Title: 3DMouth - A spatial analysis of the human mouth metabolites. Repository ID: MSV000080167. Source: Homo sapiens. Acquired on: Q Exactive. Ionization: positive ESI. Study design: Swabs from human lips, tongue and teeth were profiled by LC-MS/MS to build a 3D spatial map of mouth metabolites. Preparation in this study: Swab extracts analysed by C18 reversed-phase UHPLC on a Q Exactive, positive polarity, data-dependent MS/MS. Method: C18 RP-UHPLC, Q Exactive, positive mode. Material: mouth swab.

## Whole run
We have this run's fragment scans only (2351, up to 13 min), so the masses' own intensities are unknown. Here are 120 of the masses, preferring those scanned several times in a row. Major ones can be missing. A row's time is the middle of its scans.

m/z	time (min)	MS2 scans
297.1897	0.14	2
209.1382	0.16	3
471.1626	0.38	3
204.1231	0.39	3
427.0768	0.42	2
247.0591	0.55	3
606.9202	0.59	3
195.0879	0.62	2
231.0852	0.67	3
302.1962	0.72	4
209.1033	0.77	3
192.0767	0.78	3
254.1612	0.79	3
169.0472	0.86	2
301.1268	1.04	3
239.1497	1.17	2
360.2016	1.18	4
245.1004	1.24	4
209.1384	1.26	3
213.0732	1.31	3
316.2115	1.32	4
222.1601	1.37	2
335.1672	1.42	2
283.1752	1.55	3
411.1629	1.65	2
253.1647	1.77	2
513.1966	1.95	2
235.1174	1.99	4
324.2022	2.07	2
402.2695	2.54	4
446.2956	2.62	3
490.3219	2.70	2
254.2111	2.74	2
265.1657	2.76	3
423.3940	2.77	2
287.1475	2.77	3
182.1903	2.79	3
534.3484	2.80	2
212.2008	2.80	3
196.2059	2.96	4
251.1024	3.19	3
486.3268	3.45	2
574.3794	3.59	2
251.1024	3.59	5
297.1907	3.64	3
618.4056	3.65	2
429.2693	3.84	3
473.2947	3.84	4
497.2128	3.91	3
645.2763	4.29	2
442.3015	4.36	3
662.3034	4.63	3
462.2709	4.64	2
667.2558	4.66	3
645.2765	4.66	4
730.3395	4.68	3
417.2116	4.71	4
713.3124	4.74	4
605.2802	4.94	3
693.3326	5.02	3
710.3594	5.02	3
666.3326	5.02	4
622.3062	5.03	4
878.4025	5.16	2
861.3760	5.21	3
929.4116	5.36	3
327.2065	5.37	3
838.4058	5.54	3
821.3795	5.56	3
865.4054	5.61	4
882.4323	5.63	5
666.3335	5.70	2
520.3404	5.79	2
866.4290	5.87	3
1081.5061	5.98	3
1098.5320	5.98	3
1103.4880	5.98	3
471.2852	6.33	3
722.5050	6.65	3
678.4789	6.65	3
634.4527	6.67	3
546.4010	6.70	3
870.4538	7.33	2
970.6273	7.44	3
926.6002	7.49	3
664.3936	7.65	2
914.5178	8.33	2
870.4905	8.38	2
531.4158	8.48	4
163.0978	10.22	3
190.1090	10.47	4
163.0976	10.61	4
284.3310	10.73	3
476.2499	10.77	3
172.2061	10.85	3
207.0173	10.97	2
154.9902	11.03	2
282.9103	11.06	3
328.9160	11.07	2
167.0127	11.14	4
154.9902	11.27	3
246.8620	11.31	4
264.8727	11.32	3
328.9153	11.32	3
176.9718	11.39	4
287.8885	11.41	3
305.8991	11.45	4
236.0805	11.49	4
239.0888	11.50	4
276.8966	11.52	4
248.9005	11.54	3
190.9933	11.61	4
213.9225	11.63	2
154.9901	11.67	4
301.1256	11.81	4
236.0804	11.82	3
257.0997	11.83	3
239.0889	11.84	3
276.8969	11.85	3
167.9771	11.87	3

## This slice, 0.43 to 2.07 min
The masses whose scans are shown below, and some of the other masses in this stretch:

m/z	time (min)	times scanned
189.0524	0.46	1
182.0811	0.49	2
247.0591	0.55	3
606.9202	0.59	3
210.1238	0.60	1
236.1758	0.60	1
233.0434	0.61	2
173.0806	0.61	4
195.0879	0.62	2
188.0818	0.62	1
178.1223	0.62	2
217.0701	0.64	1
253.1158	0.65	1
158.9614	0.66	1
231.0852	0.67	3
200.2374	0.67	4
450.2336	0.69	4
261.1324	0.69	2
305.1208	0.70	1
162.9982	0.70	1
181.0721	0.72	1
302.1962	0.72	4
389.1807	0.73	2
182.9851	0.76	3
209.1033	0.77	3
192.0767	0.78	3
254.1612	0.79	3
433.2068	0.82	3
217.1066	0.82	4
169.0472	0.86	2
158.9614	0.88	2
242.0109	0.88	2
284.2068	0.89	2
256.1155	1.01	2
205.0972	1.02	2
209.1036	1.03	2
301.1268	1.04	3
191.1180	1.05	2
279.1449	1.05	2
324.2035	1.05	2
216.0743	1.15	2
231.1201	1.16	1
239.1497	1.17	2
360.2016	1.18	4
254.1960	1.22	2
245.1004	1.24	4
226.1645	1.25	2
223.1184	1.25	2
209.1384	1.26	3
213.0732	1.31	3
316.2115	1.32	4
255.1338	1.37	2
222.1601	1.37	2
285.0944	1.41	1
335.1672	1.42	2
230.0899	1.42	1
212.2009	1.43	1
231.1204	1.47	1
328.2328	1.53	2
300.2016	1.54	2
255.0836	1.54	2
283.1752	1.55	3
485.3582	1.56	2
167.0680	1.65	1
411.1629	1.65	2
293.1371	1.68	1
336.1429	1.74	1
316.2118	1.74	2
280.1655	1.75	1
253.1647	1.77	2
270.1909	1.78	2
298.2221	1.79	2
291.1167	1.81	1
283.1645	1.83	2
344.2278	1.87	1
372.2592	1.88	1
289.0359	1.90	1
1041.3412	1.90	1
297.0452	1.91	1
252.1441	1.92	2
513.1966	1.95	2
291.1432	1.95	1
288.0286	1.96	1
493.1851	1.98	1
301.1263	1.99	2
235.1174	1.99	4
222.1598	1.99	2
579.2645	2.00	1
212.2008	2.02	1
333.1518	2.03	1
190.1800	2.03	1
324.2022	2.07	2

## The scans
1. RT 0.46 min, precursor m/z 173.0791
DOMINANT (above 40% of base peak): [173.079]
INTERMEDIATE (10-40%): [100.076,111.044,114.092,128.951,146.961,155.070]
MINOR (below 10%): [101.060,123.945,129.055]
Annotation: Not annotated.

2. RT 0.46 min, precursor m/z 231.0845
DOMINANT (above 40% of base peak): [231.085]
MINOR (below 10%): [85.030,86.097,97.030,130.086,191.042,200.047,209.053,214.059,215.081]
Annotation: Ion formula probably C9H12N4NaO2+. This ion alone may not settle the call.

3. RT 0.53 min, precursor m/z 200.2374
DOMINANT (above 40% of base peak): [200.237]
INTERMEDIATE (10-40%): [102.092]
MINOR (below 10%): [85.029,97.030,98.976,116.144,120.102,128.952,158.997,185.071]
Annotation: Ion formula probably C13H30N+.

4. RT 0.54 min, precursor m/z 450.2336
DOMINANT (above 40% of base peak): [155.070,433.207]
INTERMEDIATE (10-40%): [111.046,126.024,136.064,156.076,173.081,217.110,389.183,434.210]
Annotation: [M+NH4]+ of C20H32O10, probably 1,4,7,14,17,20-hexaoxacyclohexacosane-8,13,21,26-tetrone, O=C1CCCCC(=O)OCCOCCOC(=O)CCCCC(=O)OCCOCCO1.
Ranked candidates for C20H32O10 [M+NH4]+: 1,4,7,14,17,20-hexaoxacyclohexacosane-8,13,21,26-tetrone, O=C1CCCCC(=O)OCCOCCOC(=O)CCCCC(=O)OCCOCCO1 73% | none of these 27%
Peaks: 111.046 C6H7O2+ | 389.183 C18H29O9+ (loss of C2H7NO) | 433.207 C20H33O10+ (loss of NH3)

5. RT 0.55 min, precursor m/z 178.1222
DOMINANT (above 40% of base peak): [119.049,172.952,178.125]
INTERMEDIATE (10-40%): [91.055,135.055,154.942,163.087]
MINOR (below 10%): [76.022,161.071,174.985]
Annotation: Ion formula probably C11H16NO+.

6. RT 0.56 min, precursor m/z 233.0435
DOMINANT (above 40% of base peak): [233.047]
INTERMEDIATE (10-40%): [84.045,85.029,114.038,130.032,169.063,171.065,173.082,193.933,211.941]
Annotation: Ion formula probably C8H10KN4O2+. This ion alone may not settle the call.

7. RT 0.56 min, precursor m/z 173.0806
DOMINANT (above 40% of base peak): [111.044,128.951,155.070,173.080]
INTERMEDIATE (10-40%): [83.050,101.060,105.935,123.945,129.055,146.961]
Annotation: Composition C8H13O4+; not identified further. May be an in-source fragment.

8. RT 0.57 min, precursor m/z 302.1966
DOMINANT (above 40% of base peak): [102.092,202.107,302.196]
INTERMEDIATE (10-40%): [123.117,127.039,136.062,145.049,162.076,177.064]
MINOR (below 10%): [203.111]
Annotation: C15H28NO5+; most likely C15H27NO5 as [M+H]+. No structure assigned. This scan alone may not settle the call.
Ranked candidates for C15H27NO5 [M+H]+: CC1(C)CC(O)CC(C)(C)N1CCOC(=O)CCC(=O)O 38% | none of these 62%
Peaks: 102.092 C5H12NO+ | 123.117 C9H15+ | 127.039 C6H7O3+ | 136.062 C4H10NO4+ | 145.049 C6H9O4+ | 162.076 C6H12NO4+ | 202.107 C9H16NO4+ | 302.196 precursor

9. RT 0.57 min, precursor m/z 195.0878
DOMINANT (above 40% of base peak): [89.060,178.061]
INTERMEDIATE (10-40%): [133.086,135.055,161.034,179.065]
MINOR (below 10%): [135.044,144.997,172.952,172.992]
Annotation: Composition C8H11N4O2+; not identified further.
Ranked candidates for C8H10N4O2 [M+H]+: [3-(carbamoylamino)phenyl]urea, NC(=O)Nc1cccc(NC(N)=O)c1 38% | 3-(2-carbamoylhydrazinyl)benzamide, NC(=O)NNc1cccc(C(N)=O)c1 4% | none of these 58%
Peaks: 135.055 C7H7N2O+ (loss of CH4N2O) | 178.061 C8H8N3O2+ (loss of NH3)

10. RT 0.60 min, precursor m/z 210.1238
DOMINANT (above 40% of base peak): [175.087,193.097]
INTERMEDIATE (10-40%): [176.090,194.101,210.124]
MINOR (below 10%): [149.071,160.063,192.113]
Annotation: C10H16N3O2+; most likely C10H15N3O2 as [M+H]+. No structure assigned. Likely class: Benzene and substituted derivatives.
Peaks: 149.071 C8H9N2O+ (loss of C2H7NO) | 175.087 C10H11N2O+ (loss of H2O + NH3) | 192.113 C10H14N3O+ (loss of H2O) | 193.097 C10H13N2O2+ (loss of NH3) | 210.124 precursor

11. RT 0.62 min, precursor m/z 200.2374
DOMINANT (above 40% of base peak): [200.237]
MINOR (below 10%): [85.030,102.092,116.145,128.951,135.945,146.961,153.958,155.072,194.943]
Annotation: Ion formula probably C13H30N+. This scan alone may not settle the call.

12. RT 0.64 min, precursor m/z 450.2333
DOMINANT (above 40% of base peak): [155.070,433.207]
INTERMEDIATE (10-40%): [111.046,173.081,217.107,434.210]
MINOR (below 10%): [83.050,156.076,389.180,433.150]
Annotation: [M+NH4]+ of C20H32O10, probably 1,4,7,14,17,20-hexaoxacyclohexacosane-8,13,21,26-tetrone, O=C1CCCCC(=O)OCCOCCOC(=O)CCCCC(=O)OCCOCCO1.
Ranked candidates for C20H32O10 [M+NH4]+: 1,4,7,14,17,20-hexaoxacyclohexacosane-8,13,21,26-tetrone, O=C1CCCCC(=O)OCCOCCOC(=O)CCCCC(=O)OCCOCCO1 74% | none of these 26%
Peaks: 83.050 C5H7O+ | 111.046 C6H7O2+ | 217.107 C10H17O5+ | 389.180 C18H29O9+ (loss of C2H7NO) | 433.207 C20H33O10+ (loss of NH3)

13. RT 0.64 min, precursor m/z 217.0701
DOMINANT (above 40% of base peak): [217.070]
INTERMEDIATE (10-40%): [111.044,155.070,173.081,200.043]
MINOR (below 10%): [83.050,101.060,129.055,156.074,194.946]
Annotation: Composition C8H10N4NaO2+; not identified further. This ion alone may not settle the call.
Peaks: 83.050 C5H7O+ | 101.060 C5H9O2+ | 111.044 C6H7O2+ | 200.043 C8H7N3NaO2+ (loss of NH3) | 217.070 precursor

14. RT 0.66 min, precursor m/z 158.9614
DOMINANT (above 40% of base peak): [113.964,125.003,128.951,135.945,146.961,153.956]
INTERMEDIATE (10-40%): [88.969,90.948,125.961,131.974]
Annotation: Likely salt cluster ion.

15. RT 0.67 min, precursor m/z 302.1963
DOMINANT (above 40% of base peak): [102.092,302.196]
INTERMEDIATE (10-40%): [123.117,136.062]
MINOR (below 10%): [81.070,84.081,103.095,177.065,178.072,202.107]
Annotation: [M+H]+ of C15H27NO5; best candidate, uncertain: CC1(C)CC(OC(=O)CCC(=O)O)CC(C)(C)N1CCO.
Ranked candidates for C15H27NO5 [M+H]+: CC1(C)CC(OC(=O)CCC(=O)O)CC(C)(C)N1CCO 64% | CC1(C)CC(O)CC(C)(C)N1CCOC(=O)CCC(=O)O 5% | CCON1C(C)(C)CC(OC(=O)CCC(=O)O)CC1(C)C 4% | CC(O)N1C(C)(C)CC(OC(=O)CCC(=O)O)CC1(C)C 3% | none of these 24%
Peaks: 81.070 C6H9+ | 102.092 C5H12NO+ | 123.117 C9H15+ | 136.062 C4H10NO4+ | 202.107 C9H16NO4+ | 302.196 precursor

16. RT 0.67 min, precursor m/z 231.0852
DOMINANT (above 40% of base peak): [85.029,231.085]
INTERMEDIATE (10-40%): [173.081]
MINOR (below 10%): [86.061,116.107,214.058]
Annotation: C9H12N4NaO2+; most likely C9H12N4O2 as [M+Na]+. No structure assigned. This scan alone may not settle the call.
Peaks: 85.029 C4H5O2+ | 86.061 C4H8NO+ | 214.058 C9H9N3NaO2+ (loss of NH3) | 231.085 precursor

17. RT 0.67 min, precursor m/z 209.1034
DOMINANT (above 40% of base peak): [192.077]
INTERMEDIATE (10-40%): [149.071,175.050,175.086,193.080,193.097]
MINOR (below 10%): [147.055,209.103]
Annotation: C9H13N4O2+; most likely C9H12N4O2 as [M+H]+. No structure assigned.
Ranked candidates for C9H12N4O2 [M+H]+: [3-(carbamoylamino)-4-methylphenyl]urea, Cc1ccc(NC(N)=O)cc1NC(N)=O 41% | [3-(carbamoylamino)-2-methylphenyl]urea, Cc1c(NC(N)=O)cccc1NC(N)=O 3% | none of these 56%
Peaks: 147.055 C8H7N2O+ (loss of CH6N2O) | 149.071 C8H9N2O+ (loss of CH4N2O) | 192.077 C9H10N3O2+ (loss of NH3) | 209.103 precursor

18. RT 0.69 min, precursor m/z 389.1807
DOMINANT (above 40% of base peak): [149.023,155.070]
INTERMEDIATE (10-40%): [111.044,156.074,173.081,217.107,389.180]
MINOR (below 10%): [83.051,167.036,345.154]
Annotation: [M+H]+ of C18H28O9; best candidate, uncertain: 1,4,7,14,17-pentaoxacyclotricosane-8,13,18,23-tetrone, O=C1CCCCC(=O)OCCOC(=O)CCCCC(=O)OCCOCCO1.
Ranked candidates for C18H28O9 [M+H]+: 1,4,7,14,17-pentaoxacyclotricosane-8,13,18,23-tetrone, O=C1CCCCC(=O)OCCOC(=O)CCCCC(=O)OCCOCCO1 65% | none of these 35%
Peaks: 83.051 C5H7O+ | 111.044 C6H7O2+ | 149.023 C8H5O3+ | 167.036 C8H7O4+ | 217.107 C10H17O5+ | 345.154 C16H25O8+ (loss of C2H4O) | 389.180 precursor

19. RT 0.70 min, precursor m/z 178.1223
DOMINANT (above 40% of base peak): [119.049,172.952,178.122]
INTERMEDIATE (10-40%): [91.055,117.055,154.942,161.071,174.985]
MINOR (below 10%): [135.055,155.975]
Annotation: Ion formula probably C11H16NO+.

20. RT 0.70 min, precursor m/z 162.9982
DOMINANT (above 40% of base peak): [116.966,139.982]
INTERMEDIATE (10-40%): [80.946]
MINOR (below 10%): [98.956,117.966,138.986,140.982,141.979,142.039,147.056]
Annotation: Likely inorganic or metal-containing ion.

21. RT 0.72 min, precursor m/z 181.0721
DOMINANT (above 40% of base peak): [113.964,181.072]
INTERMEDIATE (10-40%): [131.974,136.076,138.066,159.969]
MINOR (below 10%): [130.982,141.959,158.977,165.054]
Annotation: C7H9N4O2+; most likely C7H8N4O2 as [M+H]+. No structure assigned.

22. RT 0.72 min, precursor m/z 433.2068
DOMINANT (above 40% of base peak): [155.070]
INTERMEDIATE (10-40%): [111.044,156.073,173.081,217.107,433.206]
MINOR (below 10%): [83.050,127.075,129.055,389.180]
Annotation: [M+H]+ of C20H32O10; best candidate, uncertain: 1,4,7,14,17,20-hexaoxacyclohexacosane-8,13,21,26-tetrone, O=C1CCCCC(=O)OCCOCCOC(=O)CCCCC(=O)OCCOCCO1.
Ranked candidates for C20H32O10 [M+H]+: 1,4,7,14,17,20-hexaoxacyclohexacosane-8,13,21,26-tetrone, O=C1CCCCC(=O)OCCOCCOC(=O)CCCCC(=O)OCCOCCO1 67% | none of these 33%
Peaks: 83.050 C5H7O+ | 111.044 C6H7O2+ | 127.075 C7H11O2+ | 129.055 C6H9O3+ | 217.107 C10H17O5+ | 389.180 C18H29O9+ (loss of C2H4O) | 433.206 precursor

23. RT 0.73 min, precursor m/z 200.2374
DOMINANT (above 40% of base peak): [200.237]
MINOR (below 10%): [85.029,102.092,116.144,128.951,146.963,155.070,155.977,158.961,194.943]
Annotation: Ion formula probably C13H30N+. This scan alone may not settle the call.

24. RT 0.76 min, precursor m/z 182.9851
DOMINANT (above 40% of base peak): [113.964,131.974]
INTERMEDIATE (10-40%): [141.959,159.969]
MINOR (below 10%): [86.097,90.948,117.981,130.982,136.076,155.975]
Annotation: Likely inorganic or metal-containing ion.

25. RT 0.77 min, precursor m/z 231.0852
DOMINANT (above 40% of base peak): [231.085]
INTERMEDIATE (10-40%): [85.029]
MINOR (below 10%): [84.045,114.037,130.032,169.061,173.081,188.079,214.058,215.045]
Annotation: C9H12N4NaO2+; most likely C9H12N4O2 as [M+Na]+. No structure assigned. This scan alone may not settle the call.
Peaks: 84.045 C4H6NO+ | 85.029 C4H5O2+ | 188.079 C8H11N3NaO+ (loss of HNCO) | 214.058 C9H9N3NaO2+ (loss of NH3) | 231.085 precursor

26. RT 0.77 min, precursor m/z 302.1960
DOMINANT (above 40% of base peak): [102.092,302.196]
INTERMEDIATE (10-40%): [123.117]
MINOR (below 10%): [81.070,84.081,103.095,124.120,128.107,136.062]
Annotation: [M+H]+ of C15H27NO5; best candidate, uncertain: CC1(C)CC(OC(=O)CCC(=O)O)CC(C)(C)N1CCO.
Ranked candidates for C15H27NO5 [M+H]+: CC1(C)CC(OC(=O)CCC(=O)O)CC(C)(C)N1CCO 66% | CC1(C)CC(O)CC(C)(C)N1CCOC(=O)CCC(=O)O 5% | CCON1C(C)(C)CC(OC(=O)CCC(=O)O)CC1(C)C 4% | CC(O)N1C(C)(C)CC(OC(=O)CCC(=O)O)CC1(C)C 3% | none of these 22%
Peaks: 81.070 C6H9+ | 102.092 C5H12NO+ | 123.117 C9H15+ | 136.062 C4H10NO4+ | 302.196 precursor

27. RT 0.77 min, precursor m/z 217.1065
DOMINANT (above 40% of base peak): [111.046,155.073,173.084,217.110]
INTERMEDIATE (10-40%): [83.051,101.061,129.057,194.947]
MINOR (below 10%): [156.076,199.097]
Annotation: Ion formula probably C10H17O5+. This scan alone may not settle the call.

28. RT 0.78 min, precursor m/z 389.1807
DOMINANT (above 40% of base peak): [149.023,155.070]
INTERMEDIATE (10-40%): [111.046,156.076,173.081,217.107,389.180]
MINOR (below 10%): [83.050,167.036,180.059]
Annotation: [M+H]+ of C18H28O9; best candidate, uncertain: 1,4,7,14,17-pentaoxacyclotricosane-8,13,18,23-tetrone, O=C1CCCCC(=O)OCCOC(=O)CCCCC(=O)OCCOCCO1.
Ranked candidates for C18H28O9 [M+H]+: 1,4,7,14,17-pentaoxacyclotricosane-8,13,18,23-tetrone, O=C1CCCCC(=O)OCCOC(=O)CCCCC(=O)OCCOCCO1 65% | none of these 35%
Peaks: 83.050 C5H7O+ | 111.046 C6H7O2+ | 149.023 C8H5O3+ | 217.107 C10H17O5+ | 389.180 precursor

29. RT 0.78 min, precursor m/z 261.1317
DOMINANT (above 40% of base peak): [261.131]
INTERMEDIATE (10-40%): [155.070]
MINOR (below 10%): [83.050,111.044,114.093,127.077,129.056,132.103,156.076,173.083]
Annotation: [M+Na]+ of C10H22O6; a weak lead is pentaethylene glycol, OCCOCCOCCOCCOCCO or something close to it. This ion alone may not settle the call.
Peaks: 83.050 C5H7O+ | 111.044 C6H7O2+ | 127.077 C7H11O2+ | 129.056 C6H9O3+ | 261.131 precursor

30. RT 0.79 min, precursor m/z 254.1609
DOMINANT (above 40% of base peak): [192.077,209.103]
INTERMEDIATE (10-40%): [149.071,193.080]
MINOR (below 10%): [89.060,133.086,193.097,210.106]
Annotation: Ion formula probably C10H24NO6+. This spectrum alone may not be enough to confirm it. Some main peaks are unassigned, so the spectrum may be mixed.

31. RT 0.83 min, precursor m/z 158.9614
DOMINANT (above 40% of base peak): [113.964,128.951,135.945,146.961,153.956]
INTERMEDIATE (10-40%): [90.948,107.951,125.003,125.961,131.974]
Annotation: Likely salt cluster ion.

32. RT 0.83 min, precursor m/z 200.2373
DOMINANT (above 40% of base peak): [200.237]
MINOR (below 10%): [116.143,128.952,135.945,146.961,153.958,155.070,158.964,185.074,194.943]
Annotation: Ion formula probably C13H30N+. This scan alone may not settle the call.

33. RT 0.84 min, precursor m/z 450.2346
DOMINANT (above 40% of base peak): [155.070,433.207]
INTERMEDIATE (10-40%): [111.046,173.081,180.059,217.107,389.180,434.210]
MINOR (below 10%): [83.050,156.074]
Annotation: [M+NH4]+ of C20H32O10, probably 1,4,7,14,17,20-hexaoxacyclohexacosane-8,13,21,26-tetrone, O=C1CCCCC(=O)OCCOCCOC(=O)CCCCC(=O)OCCOCCO1.
Ranked candidates for C20H32O10 [M+NH4]+: 1,4,7,14,17,20-hexaoxacyclohexacosane-8,13,21,26-tetrone, O=C1CCCCC(=O)OCCOCCOC(=O)CCCCC(=O)OCCOCCO1 73% | none of these 27%
Peaks: 83.050 C5H7O+ | 111.046 C6H7O2+ | 217.107 C10H17O5+ | 389.180 C18H29O9+ (loss of C2H7NO) | 433.207 C20H33O10+ (loss of NH3)

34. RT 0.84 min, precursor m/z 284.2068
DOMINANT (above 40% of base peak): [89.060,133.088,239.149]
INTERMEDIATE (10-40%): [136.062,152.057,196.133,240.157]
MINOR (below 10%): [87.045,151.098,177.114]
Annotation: Composition C12H30NO6+; not identified further.
Peaks: 87.045 C4H7O2+ | 89.060 C4H9O2+ | 151.098 C6H15O4+ | 152.057 C4H10NO5+ | 196.133 C11H18NO2+ | 239.149 C10H23O6+ (loss of C2H7N)

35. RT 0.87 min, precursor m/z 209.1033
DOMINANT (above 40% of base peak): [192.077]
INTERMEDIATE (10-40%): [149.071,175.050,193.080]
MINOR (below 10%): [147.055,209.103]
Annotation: Composition C9H13N4O2+; not identified further.
Peaks: 149.071 C8H9N2O+ (loss of CH4N2O) | 192.077 C9H10N3O2+ (loss of NH3) | 209.103 precursor

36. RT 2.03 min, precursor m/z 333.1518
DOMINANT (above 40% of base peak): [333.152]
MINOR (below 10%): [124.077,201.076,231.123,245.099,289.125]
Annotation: C13H26NaO8+; most likely C13H26O8 as [M+Na]+. No structure assigned. This scan alone may not settle the call.
Peaks: 201.076 C7H14NaO5+ | 245.099 C9H18NaO6+ (loss of C4H8O2) | 289.125 C11H22NaO7+ (loss of C2H4O) | 333.152 precursor

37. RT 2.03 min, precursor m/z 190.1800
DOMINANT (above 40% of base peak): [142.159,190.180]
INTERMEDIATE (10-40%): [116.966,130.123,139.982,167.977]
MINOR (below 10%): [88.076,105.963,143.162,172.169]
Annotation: C10H24NO2+; most likely C10H23NO2 as [M+H]+. No structure assigned.
Peaks: 88.076 C4H10NO+ | 130.123 C7H16NO+ (loss of C3H8O) | 142.159 C9H20N+ (loss of CH4O2) | 172.169 C10H22NO+ (loss of H2O) | 190.180 precursor

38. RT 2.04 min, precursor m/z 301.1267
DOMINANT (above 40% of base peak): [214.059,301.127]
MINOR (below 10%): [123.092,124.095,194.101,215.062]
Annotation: C13H18N4NaO3+; most likely C13H18N4O3 as [M+Na]+. No structure assigned. This ion alone may not settle the call.
Peaks: 123.092 C7H11N2+ | 214.059 C9H9N3NaO2+ (loss of C4H9NO) | 301.127 precursor

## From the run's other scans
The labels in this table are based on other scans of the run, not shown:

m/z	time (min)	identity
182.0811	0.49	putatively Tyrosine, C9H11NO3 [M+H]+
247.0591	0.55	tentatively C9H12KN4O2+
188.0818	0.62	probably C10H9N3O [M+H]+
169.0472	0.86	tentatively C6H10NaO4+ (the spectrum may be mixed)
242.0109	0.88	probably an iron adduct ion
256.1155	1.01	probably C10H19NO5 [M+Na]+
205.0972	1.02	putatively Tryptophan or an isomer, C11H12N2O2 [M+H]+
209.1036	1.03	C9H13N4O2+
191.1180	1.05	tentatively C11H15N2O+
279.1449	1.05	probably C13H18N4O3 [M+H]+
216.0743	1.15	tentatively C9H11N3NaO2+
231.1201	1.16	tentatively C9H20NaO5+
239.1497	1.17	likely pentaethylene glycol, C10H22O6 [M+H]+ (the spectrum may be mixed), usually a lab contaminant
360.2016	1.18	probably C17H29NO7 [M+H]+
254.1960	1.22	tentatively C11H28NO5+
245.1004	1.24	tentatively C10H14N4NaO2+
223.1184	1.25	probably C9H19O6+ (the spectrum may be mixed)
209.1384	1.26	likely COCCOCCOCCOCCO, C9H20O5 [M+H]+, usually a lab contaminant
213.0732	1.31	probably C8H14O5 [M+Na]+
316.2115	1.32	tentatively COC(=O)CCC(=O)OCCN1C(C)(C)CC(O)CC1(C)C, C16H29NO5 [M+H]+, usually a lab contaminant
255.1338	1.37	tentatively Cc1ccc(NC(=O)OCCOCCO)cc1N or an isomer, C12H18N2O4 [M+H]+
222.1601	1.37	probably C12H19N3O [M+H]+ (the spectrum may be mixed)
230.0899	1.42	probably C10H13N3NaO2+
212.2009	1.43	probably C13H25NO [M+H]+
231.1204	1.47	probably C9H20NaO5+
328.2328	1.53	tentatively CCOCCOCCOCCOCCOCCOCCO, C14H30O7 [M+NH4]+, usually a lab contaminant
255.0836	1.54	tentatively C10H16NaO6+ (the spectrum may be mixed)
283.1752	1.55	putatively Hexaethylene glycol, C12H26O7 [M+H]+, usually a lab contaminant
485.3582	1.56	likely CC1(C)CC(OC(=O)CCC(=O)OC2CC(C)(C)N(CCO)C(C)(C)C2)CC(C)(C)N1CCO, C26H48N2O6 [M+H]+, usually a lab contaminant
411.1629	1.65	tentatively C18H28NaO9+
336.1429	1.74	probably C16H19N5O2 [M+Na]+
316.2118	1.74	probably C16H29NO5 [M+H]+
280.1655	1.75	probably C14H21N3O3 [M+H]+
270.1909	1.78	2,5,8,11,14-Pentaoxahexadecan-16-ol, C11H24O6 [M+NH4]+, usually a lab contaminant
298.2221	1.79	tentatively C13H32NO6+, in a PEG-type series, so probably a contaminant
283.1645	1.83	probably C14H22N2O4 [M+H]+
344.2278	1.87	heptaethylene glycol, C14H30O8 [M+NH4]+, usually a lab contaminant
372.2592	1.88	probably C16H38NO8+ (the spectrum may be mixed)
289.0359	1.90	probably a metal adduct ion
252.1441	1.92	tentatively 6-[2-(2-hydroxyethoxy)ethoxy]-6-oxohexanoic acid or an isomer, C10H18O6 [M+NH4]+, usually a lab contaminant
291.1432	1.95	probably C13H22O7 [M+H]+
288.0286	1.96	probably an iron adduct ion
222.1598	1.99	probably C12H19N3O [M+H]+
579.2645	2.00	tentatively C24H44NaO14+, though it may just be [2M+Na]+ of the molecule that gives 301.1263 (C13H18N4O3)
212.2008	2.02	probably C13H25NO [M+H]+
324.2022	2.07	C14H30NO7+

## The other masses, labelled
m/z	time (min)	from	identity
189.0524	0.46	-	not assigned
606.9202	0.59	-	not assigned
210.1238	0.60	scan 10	probably C10H15N3O2 [M+H]+
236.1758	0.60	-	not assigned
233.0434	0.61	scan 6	tentatively C8H10KN4O2+
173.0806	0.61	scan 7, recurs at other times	probably C8H13O4+ (perhaps background, or a peak's tail)
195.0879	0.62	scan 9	C8H11N4O2+
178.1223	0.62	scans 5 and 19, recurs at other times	tentatively C11H16NO+ (perhaps background, or a peak's tail)
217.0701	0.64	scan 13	probably C8H10N4NaO2+
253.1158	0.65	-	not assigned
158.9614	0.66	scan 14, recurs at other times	probably a salt cluster ion (perhaps background, or a peak's tail)
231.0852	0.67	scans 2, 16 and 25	probably C9H12N4O2 [M+Na]+
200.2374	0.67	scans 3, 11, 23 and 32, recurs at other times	tentatively C13H30N+ (perhaps background, or a peak's tail)
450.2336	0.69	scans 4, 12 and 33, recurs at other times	likely 1,4,7,14,17,20-hexaoxacyclohexacosane-8,13,21,26-tetrone, C20H32O10 [M+NH4]+, usually a lab contaminant (perhaps background, or a peak's tail)
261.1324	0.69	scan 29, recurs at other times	tentatively pentaethylene glycol or an isomer, C10H22O6 [M+Na]+, usually a lab contaminant (perhaps background, or a peak's tail)
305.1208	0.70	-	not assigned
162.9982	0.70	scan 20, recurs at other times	probably an inorganic or metal-containing ion (perhaps background, or a peak's tail)
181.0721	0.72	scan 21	probably C7H8N4O2 [M+H]+
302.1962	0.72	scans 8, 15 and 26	tentatively CC1(C)CC(OC(=O)CCC(=O)O)CC(C)(C)N1CCO, C15H27NO5 [M+H]+, usually a lab contaminant
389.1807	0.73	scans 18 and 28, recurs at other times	tentatively 1,4,7,14,17-pentaoxacyclotricosane-8,13,18,23-tetrone, C18H28O9 [M+H]+, usually a lab contaminant (perhaps background, or a peak's tail)
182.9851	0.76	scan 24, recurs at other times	probably an inorganic or metal-containing ion (perhaps background, or a peak's tail)
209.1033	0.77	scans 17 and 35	probably C9H12N4O2 [M+H]+
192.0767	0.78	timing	probably [M+H-NH3]+ of the molecule that gives 209.1033 (C9H12N4O2)
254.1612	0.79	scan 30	tentatively C10H24NO6+ (the spectrum may be mixed)
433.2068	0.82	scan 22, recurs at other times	tentatively 1,4,7,14,17,20-hexaoxacyclohexacosane-8,13,21,26-tetrone, C20H32O10 [M+H]+, usually a lab contaminant (perhaps background, or a peak's tail)
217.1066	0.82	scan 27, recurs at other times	tentatively C10H17O5+ (perhaps background, or a peak's tail)
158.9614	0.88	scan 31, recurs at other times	probably a salt cluster ion (perhaps background, or a peak's tail)
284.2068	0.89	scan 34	C12H30NO6+
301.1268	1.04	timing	probably [M+Na]+ of the molecule that gives 279.1449 (C13H18N4O3)
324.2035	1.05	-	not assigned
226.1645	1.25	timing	probably [M+NH4]+ of the molecule that gives 209.1384 (likely COCCOCCOCCOCCO), usually a lab contaminant
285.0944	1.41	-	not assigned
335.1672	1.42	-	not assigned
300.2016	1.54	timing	probably [M+NH4]+ of the molecule that gives 283.1752 (putatively Hexaethylene glycol), usually a lab contaminant
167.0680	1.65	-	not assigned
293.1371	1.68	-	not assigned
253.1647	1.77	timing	probably [M+H]+ of the molecule that gives 270.1909 (2,5,8,11,14-Pentaoxahexadecan-16-ol), usually a lab contaminant
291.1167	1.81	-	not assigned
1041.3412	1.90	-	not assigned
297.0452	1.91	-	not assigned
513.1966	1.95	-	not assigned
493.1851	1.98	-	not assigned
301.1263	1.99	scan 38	probably C13H18N4O3 [M+Na]+
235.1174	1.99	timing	probably [M+H]+ of the molecule that gives 252.1441 (C10H18O6), usually a lab contaminant
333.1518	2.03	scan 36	probably C13H26O8 [M+Na]+
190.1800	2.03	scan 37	probably C10H23NO2 [M+H]+

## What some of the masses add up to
- At 0.77 min, 2 masses probably come from one molecule, C9H12N4O2: 209.1033 [M+H]+ and 192.0767 [M+H-NH3]+.
- At 1.05 min, 2 masses probably come from one molecule, C13H18N4O3: 279.1449 [M+H]+ and 301.1268 [M+Na]+.
- At 1.26 min, 2 masses probably come from one molecule, likely COCCOCCOCCOCCO (C9H20O5), usually a lab contaminant: 209.1384 [M+H]+ and 226.1645 [M+NH4]+.
- At 1.55 min, 2 masses probably come from one molecule, putatively Hexaethylene glycol (C12H26O7), usually a lab contaminant: 283.1752 [M+H]+ and 300.2016 [M+NH4]+.
- At 1.78 min, 2 masses probably come from one molecule, 2,5,8,11,14-Pentaoxahexadecan-16-ol (C11H24O6), usually a lab contaminant: 270.1909 [M+NH4]+ and 253.1647 [M+H]+.
- At 1.92 min, 2 masses probably come from one molecule, tentatively 6-[2-(2-hydroxyethoxy)ethoxy]-6-oxohexanoic acid or an isomer (C10H18O6), usually a lab contaminant: 252.1441 [M+NH4]+ and 235.1174 [M+H]+.